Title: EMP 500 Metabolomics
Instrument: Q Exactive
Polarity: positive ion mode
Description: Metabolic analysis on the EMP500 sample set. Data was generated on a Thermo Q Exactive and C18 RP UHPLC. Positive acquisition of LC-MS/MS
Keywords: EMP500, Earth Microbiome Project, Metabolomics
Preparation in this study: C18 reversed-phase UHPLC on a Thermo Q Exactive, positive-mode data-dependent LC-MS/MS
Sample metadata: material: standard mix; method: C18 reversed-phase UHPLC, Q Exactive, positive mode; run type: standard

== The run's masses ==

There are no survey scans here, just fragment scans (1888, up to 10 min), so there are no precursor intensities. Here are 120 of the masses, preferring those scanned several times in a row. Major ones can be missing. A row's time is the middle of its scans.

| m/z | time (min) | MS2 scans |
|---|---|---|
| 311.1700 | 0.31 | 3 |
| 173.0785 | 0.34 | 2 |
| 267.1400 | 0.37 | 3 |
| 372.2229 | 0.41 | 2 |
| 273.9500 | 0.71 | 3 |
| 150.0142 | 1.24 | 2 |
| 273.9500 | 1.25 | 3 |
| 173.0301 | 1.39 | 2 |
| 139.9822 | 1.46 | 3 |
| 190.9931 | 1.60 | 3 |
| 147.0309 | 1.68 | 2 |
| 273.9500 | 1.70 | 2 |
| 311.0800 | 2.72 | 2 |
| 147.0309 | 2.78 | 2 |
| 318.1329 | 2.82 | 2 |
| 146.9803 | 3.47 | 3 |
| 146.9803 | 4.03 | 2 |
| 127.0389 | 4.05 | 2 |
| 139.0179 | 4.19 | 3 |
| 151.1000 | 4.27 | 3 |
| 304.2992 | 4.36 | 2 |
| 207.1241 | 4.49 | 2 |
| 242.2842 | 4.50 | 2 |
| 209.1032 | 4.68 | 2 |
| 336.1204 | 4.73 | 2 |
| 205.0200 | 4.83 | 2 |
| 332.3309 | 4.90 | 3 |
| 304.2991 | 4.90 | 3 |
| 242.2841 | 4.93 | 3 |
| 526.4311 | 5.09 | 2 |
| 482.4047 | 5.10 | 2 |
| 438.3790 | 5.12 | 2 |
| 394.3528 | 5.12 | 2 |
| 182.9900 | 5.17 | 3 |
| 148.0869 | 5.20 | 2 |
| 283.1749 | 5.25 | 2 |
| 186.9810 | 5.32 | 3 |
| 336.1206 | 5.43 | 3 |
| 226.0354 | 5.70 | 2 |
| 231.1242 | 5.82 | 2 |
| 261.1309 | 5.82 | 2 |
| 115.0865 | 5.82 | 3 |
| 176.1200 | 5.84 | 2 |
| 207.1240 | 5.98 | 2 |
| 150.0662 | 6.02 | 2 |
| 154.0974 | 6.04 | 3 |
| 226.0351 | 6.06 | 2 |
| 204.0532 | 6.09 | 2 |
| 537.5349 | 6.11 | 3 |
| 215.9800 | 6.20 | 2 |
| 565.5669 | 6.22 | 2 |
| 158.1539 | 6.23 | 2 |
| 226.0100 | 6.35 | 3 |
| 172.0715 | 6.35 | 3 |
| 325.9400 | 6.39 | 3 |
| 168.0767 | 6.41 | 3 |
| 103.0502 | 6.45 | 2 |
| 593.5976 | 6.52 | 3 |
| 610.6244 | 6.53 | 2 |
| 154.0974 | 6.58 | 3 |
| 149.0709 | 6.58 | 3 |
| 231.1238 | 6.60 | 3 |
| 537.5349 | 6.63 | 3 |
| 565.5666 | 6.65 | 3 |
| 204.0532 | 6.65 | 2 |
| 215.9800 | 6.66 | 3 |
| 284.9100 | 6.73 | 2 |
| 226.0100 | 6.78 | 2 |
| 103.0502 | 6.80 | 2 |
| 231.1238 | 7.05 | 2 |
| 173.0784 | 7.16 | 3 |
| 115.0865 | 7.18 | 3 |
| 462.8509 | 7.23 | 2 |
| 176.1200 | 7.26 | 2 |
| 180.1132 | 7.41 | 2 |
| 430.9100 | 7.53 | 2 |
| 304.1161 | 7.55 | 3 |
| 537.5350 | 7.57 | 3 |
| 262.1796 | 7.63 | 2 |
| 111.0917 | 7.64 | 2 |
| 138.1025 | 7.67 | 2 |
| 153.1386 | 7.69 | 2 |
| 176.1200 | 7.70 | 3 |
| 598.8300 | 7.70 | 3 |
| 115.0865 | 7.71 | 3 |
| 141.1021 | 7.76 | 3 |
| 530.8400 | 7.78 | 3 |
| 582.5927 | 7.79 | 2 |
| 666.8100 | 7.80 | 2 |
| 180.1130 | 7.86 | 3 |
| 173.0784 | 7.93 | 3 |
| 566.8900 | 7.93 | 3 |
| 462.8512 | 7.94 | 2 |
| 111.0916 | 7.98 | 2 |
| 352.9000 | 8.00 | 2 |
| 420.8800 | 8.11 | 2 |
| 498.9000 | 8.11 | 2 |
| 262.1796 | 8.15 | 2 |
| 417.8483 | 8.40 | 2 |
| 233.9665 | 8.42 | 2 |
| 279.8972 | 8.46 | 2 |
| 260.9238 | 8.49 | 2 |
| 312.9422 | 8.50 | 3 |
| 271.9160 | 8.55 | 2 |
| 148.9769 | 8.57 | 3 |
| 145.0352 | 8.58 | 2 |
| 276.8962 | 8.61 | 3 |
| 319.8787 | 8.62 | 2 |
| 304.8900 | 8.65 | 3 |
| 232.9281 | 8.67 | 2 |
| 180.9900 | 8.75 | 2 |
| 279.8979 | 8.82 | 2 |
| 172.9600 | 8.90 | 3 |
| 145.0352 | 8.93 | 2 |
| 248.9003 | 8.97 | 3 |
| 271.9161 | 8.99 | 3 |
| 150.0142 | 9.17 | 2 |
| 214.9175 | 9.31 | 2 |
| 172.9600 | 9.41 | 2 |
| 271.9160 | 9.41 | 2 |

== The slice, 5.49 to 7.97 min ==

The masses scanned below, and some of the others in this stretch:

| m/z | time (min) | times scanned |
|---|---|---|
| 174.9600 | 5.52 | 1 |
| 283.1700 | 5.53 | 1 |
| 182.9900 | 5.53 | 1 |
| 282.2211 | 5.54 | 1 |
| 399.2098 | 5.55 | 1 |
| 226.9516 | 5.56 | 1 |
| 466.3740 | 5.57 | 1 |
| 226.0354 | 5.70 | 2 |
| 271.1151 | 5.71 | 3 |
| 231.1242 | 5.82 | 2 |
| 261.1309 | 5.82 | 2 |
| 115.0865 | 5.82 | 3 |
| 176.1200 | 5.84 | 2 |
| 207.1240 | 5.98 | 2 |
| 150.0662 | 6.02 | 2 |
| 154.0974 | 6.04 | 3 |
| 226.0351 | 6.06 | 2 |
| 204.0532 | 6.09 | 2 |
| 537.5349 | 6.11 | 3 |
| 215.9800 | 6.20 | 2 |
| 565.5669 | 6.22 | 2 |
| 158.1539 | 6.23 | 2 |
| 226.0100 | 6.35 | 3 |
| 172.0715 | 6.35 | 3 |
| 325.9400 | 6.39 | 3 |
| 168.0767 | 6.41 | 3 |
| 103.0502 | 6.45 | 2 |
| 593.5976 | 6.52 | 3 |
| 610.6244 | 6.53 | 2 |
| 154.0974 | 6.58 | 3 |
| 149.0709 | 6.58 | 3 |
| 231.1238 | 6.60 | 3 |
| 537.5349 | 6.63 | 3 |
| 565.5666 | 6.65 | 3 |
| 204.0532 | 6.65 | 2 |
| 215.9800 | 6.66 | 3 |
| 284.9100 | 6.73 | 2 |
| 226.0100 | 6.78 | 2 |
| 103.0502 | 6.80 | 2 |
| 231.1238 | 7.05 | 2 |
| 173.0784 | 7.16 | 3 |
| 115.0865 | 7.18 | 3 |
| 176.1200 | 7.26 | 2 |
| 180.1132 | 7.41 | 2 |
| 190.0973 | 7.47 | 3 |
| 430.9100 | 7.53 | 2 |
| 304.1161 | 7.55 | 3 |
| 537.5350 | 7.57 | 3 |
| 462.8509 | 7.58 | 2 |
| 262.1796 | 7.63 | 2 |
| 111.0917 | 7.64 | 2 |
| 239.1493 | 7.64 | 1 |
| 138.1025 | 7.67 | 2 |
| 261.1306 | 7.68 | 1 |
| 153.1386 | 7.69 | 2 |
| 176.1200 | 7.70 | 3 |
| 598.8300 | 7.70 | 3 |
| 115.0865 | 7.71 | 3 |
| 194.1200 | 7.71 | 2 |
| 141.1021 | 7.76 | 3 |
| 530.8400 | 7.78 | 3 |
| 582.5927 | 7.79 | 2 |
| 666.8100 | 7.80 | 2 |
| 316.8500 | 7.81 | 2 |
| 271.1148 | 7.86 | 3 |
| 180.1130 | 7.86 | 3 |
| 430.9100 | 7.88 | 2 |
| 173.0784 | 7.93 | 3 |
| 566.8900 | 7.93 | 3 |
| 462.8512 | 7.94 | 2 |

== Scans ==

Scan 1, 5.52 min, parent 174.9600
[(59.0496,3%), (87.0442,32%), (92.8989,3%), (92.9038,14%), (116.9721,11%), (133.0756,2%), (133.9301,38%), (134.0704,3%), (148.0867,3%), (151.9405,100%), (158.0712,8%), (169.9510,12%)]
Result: Reads as inorganic or metal-containing ion. Confidence 0.80.

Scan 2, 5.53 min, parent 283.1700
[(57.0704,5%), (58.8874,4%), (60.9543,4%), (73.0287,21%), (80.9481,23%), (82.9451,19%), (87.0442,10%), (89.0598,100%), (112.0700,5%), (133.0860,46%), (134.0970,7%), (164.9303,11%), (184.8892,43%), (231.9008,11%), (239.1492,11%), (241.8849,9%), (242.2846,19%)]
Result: Best ion formula, uncertain: C19H23O2+. May be an in-source fragment.

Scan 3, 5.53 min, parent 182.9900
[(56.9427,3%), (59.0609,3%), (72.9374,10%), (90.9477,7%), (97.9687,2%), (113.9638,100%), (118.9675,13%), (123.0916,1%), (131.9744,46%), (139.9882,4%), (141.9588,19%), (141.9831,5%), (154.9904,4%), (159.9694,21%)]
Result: Reads as inorganic or metal-containing ion. Confidence 0.80.

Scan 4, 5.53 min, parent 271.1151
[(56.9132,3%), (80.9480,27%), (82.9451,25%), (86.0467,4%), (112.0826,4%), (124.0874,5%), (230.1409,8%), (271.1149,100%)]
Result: Reads as inorganic or metal-containing ion. A better scan would help confirm this. Confidence 0.77.

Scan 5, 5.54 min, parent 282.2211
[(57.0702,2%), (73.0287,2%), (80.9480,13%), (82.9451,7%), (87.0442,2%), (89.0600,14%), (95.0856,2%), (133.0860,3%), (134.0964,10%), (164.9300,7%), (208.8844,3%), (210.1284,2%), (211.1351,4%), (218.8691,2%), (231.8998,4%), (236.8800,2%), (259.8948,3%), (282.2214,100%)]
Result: Best ion formula, uncertain: C20H28N+. A better scan would help confirm this.

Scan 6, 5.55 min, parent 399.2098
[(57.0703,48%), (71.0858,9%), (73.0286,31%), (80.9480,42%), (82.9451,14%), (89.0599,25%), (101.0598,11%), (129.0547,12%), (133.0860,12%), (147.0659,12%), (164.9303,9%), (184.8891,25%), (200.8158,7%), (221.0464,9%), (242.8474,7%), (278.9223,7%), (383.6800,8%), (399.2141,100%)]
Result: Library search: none. Formula: undetermined. Small ions: 133.0860 C6H13O3+, 89.0599 C4H9O2+, 73.0286 C3H5O2+, 71.0858 C5H11+, 57.0703 C4H9+. Often a marker: 133.0860 (polyethylene glycol unit), 89.0599 (polyethylene glycol unit); isomers are possible.

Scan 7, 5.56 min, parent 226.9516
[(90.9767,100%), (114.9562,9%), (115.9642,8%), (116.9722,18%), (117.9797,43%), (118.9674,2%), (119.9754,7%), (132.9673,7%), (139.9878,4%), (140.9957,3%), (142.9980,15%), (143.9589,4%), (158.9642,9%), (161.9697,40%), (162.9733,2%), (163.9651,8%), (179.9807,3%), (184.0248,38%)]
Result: Reads as salt cluster ion. Confidence 0.80.

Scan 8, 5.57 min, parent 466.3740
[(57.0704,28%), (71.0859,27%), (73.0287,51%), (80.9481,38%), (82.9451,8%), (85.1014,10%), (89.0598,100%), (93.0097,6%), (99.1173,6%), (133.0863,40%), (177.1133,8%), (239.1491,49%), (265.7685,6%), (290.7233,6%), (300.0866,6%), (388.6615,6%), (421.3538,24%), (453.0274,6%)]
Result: Ion C24H52NO7+, likely [M+NH4]+ of C24H48O7; structure open. Confidence 0.89. Class: Carboxylic acids and derivatives.
Candidates for C24H48O7 [M+NH4]+, with the chance of each: CCCCCCCCCCCCCC(=O)OCCOCCOCCOCCOCCO, p=0.07; CCCCCCCCCCCCCOCCOCCOCCOCCOCCOC=O (in silico), p=0.07; CCCCCCCCCCCCOCCOCCOCCOCCOCCOC(C)=O, p=0.04; other, p=0.82
Fragment ions: 57.0704 C4H9+; 71.0859 C5H11+; 73.0287 C3H5O2+; 85.1014 C6H13+; 99.1173 C7H15+; 239.1491 C10H23O6+; 421.3538 C23H49O6+ loss of CH3NO

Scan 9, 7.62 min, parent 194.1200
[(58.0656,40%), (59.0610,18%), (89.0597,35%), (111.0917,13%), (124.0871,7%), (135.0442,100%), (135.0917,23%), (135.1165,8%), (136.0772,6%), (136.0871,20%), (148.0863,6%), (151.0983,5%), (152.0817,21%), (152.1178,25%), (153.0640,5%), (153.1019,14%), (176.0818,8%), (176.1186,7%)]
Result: Ion C11H16NO2+, likely [M+H]+ of C11H15NO2; structure open. Confidence 0.86.
Fragment ions: 58.0656 C3H8N+ loss of C8H8O2; 135.0442 C8H7O2+ loss of C3H9N; 135.1165 C10H15+ loss of CHNO2

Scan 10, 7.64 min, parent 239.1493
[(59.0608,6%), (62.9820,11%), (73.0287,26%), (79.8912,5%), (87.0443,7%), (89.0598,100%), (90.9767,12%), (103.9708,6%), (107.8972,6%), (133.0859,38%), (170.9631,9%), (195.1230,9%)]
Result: Likely pentaethylene glycol, OCCOCCOCCOCCOCCO (C10H22O6, [M+H]+). Confidence 0.85. Class: Organooxygen compounds.
Candidates for C10H22O6 [M+H]+, with the chance of each: pentaethylene glycol, OCCOCCOCCOCCOCCO, p=0.85; other, p=0.15
Fragment ions: 73.0287 C3H5O2+; 87.0443 C4H7O2+; 89.0598 C4H9O2+ (piece *CCOCCO); 133.0859 C6H13O3+ (piece *CCOCCOCCO); 195.1230 C8H19O5+ loss of C2H4O

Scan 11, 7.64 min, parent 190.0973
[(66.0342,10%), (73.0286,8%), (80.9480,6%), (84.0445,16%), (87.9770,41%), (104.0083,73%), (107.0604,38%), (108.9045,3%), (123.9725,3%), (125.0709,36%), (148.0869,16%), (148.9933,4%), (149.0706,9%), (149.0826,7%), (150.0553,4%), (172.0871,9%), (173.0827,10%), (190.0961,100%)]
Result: Best ion formula, uncertain: C10H12N3O+. Confidence 0.66.
Candidates for C10H11N3O [M+H]+, with the chance of each: Cc1cc(C)n2c(=O)cc(C)nc2n1 (in silico), p=0.11; other, p=0.89
Fragment ions: 66.0342 C4H4N+ loss of C6H8N2O; 84.0445 C4H6NO+ loss of C6H6N2; 107.0604 C6H7N2+ loss of C4H5NO; 125.0709 C6H9N2O+ loss of C4H3N; 148.0869 C8H10N3+ loss of C2H2O; 149.0706 C8H9N2O+ loss of C2H3N; 172.0871 C10H10N3+ loss of H2O; 190.0961 C10H12N3O+ precursor

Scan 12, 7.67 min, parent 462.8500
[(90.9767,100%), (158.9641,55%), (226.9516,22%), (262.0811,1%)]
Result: Reads as salt cluster ion (C4H8O10Cl2Na6K+). Confidence 0.87.

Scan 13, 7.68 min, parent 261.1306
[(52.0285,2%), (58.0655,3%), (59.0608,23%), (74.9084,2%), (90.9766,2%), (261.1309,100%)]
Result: The ion is C10H22NaO6+. Another ion of the same compound would help confirm this.

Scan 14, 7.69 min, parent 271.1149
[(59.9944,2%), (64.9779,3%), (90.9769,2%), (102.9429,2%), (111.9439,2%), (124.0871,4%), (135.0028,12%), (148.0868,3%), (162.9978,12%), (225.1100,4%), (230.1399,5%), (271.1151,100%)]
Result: Reads as inorganic or metal-containing ion. A better scan would help confirm this. Confidence 0.76.

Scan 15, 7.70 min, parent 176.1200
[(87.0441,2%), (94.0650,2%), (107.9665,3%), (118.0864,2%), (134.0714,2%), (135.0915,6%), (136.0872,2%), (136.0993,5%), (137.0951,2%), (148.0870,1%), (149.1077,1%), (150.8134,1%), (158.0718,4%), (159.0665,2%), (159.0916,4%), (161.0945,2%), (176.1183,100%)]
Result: Best ion formula, uncertain: C10H14N3+. Confidence 0.84.
Fragment ions: 94.0650 C6H8N+ loss of C4H6N2; 134.0714 C7H8N3+ loss of C3H6; 135.0915 C8H11N2+ loss of C2H3N; 136.0872 C7H10N3+ loss of C3H4; 136.0993 C8H12N2+•; 148.0870 C8H10N3+ loss of C2H4; 149.1077 C9H13N2+ loss of HCN; 159.0916 C10H11N2+ loss of NH3; 161.0945 C9H11N3+•; 176.1183 C10H14N3+ precursor

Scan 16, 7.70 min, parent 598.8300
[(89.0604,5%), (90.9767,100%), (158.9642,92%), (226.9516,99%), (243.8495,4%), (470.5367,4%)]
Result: Reads as inorganic or metal-containing ion. Confidence 0.80.

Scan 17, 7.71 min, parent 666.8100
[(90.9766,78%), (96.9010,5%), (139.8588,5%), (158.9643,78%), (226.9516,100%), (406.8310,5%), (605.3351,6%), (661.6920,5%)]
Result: Reads as inorganic or metal-containing ion. Confidence 0.80.

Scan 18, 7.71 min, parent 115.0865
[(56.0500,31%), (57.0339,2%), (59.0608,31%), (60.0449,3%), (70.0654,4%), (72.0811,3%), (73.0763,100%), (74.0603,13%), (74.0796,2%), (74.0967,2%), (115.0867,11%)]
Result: Ion C5H11N2O+, likely [M+H]+ of C5H10N2O; structure open. Confidence 0.90.
Candidates for C5H10N2O [M+H]+, with the chance of each: N-(1-aminopropylidene)acetamide, CCC(N)=NC(C)=O, p=0.10; N-ethanimidoyl-N-methylacetamide, CC(=N)N(C)C(C)=O, p=0.05; other, p=0.85
Fragment ions: 56.0500 C3H6N+ loss of C2H5NO; 59.0608 C2H7N2+ loss of C3H4O; 73.0763 C3H9N2+ loss of C2H2O; 74.0603 C3H8NO+ loss of C2H3N; 115.0867 C5H11N2O+ precursor

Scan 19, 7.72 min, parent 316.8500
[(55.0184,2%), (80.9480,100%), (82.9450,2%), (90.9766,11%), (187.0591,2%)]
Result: Reads as inorganic or metal-containing ion. Confidence 0.80.

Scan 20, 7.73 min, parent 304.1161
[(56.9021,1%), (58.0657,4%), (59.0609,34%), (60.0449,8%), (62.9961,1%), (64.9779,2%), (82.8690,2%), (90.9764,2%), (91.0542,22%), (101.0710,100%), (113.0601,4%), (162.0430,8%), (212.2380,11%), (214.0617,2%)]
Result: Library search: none. Formula: undetermined. Small ions: 101.0710 C4H9N2O+, 91.0542 C7H7+, 60.0449 C2H6NO+, 59.0609 C2H7N2+. Often a marker: 91.0542 (benzyl or tropylium); isomers are possible.

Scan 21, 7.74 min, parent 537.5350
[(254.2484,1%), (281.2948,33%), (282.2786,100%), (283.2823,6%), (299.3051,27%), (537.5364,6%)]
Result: [M+H]+ of C34H68N2O2; a weak lead is N-[2-(hexadecanoylamino)ethyl]hexadecanamide, CCCCCCCCCCCCCCCC(=O)NCCNC(=O)CCCCCCCCCCCCCCC or something close to it. Confidence 0.68. Class: Fatty Acyls.
Fragment ions: 281.2948 C18H37N2+; 282.2786 C18H36NO+; 299.3051 C18H39N2O+; 537.5364 C34H69N2O2+ precursor

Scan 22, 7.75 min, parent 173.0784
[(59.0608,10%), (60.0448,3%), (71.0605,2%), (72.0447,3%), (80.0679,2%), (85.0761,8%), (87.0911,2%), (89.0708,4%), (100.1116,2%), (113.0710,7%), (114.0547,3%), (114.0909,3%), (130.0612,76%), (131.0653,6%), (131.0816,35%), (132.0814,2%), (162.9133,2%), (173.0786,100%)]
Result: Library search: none. Formula: undetermined. Small ions: 131.0816 C5H11N2O2+, 113.0710 C5H9N2O+.

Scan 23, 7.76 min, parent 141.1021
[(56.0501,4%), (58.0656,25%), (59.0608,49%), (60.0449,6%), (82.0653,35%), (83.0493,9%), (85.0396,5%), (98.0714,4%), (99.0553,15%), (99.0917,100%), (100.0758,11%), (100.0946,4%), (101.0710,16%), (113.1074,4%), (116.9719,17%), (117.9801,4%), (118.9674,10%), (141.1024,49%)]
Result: Ion C7H13N2O+, likely [M+H]+ of C7H12N2O; structure open. Confidence 0.83.
Fragment ions: 56.0501 C3H6N+ loss of C4H7NO; 58.0656 C3H8N+ loss of C4H5NO; 59.0608 C2H7N2+ loss of C5H6O; 60.0449 C2H6NO+ loss of C5H7N; 82.0653 C5H8N+ loss of C2H5NO; 83.0493 C5H7O+ loss of C2H6N2; 85.0396 C3H5N2O+ loss of C4H8; 99.0553 C4H7N2O+ loss of C3H6; 99.0917 C5H11N2+ loss of C2H2O; 100.0758 C5H10NO+ loss of C2H3N; 101.0710 C4H9N2O+ loss of C3H4; 113.1074 C6H13N2+ loss of CO; 141.1024 C7H13N2O+ precursor

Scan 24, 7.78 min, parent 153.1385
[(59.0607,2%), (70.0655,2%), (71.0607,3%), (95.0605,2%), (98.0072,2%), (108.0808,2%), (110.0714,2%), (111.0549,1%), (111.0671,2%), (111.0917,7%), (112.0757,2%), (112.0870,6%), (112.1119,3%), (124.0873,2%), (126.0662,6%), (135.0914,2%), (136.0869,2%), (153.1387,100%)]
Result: Best ion formula, uncertain: C9H17N2+.

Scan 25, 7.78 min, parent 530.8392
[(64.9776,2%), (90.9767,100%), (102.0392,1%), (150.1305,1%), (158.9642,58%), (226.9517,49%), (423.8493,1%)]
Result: Reads as salt cluster ion (C5H9O12Cl2Na7K+). Confidence 0.85.

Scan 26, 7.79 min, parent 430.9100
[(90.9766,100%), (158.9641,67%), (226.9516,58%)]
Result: Reads as salt cluster ion. Confidence 0.80.

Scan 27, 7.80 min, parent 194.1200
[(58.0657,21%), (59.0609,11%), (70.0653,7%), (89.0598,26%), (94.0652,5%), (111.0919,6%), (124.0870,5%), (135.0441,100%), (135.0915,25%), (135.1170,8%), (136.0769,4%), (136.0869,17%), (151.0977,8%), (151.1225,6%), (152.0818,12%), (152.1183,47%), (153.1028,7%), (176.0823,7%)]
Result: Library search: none. Formula: undetermined. Small ions: 89.0598 C4H9O2+, 58.0657 C3H8N+. Often a marker: 89.0598 (polyethylene glycol unit); isomers are possible.

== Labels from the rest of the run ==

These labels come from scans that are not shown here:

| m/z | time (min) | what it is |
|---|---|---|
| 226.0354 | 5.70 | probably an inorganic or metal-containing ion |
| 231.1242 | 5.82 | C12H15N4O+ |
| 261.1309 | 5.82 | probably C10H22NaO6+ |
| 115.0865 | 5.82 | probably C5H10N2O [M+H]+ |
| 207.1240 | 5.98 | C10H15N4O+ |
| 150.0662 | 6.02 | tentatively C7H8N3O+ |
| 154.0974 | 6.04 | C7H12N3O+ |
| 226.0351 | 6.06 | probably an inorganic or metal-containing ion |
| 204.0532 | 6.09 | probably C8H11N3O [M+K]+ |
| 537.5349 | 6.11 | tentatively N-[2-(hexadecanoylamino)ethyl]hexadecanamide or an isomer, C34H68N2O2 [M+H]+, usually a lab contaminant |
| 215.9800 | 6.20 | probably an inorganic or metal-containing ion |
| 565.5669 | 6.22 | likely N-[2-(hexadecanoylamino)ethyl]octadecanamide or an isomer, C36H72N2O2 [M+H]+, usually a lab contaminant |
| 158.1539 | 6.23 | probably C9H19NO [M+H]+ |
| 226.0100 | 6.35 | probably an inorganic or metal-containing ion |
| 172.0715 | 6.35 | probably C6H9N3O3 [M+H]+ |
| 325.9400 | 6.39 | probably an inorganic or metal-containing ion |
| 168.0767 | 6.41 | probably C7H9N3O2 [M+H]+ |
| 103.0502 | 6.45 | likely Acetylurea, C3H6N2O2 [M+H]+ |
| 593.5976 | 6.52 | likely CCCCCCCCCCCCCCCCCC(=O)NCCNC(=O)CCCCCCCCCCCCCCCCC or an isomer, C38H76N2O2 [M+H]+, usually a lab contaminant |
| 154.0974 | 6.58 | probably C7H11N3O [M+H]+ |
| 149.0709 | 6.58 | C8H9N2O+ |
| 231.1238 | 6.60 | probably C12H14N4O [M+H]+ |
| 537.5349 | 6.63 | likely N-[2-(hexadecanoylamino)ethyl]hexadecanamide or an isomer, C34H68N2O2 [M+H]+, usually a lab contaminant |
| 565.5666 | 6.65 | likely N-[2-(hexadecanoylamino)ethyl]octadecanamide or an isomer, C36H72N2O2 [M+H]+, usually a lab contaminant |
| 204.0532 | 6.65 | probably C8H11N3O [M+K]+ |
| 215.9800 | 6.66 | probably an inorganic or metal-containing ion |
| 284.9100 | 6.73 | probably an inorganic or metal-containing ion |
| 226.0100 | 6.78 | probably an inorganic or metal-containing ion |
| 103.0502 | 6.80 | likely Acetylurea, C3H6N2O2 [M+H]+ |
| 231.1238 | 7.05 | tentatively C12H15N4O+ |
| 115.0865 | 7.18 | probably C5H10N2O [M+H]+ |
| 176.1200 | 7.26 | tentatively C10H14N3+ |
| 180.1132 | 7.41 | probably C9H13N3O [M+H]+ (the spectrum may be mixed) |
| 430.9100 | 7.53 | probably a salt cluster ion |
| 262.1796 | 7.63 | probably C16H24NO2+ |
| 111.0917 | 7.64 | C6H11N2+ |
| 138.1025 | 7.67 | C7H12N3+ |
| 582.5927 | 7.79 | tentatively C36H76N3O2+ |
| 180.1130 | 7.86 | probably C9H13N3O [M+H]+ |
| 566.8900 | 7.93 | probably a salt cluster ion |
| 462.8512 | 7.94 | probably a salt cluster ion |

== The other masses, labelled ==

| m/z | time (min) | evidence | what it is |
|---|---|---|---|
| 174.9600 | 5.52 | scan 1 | probably an inorganic or metal-containing ion |
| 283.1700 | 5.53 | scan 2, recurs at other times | tentatively C19H23O2+ (perhaps background, or a peak's tail) |
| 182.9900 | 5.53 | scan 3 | probably an inorganic or metal-containing ion |
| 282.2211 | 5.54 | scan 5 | tentatively C20H28N+ |
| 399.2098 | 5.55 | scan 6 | unknown |
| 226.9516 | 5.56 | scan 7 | probably a salt cluster ion |
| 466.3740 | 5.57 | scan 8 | probably C24H48O7 [M+NH4]+ |
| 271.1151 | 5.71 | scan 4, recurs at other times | probably an inorganic or metal-containing ion (perhaps background, or a peak's tail) |
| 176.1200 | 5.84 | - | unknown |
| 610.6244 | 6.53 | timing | probably [M+NH4]+ of the molecule that gives 593.5976 (C38H76N2O2), usually a lab contaminant |
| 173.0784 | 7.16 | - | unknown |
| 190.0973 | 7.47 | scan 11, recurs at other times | tentatively C10H12N3O+ (perhaps background, or a peak's tail) |
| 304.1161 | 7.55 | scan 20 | unknown |
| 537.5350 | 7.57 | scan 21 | tentatively N-[2-(hexadecanoylamino)ethyl]hexadecanamide or an isomer, C34H68N2O2 [M+H]+, usually a lab contaminant |
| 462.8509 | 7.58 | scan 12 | probably a salt cluster ion |
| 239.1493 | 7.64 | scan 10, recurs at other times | likely pentaethylene glycol, C10H22O6 [M+H]+, usually a lab contaminant (perhaps background, or a peak's tail) |
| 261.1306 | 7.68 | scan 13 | probably C10H22NaO6+ |
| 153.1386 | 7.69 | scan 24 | tentatively C9H17N2+ |
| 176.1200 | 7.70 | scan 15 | tentatively C10H14N3+ |
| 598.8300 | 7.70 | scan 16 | probably an inorganic or metal-containing ion |
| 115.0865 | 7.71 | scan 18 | probably C5H10N2O [M+H]+ |
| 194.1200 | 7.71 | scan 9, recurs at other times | probably C11H15NO2 [M+H]+ (perhaps background, or a peak's tail) |
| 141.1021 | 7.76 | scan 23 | probably C7H12N2O [M+H]+ |
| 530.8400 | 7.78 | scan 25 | probably a salt cluster ion |
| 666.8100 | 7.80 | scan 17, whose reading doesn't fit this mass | unknown |
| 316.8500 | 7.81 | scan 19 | probably an inorganic or metal-containing ion |
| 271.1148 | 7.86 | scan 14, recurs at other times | probably an inorganic or metal-containing ion (perhaps background, or a peak's tail) |
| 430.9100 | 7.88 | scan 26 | probably a salt cluster ion |
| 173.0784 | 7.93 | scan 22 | unknown |

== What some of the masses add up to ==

- At 6.52 min, 2 masses probably come from one molecule, likely CCCCCCCCCCCCCCCCCC(=O)NCCNC(=O)CCCCCCCCCCCCCCCCC or an isomer (C38H76N2O2), usually a lab contaminant: 593.5976 [M+H]+ and 610.6244 [M+NH4]+.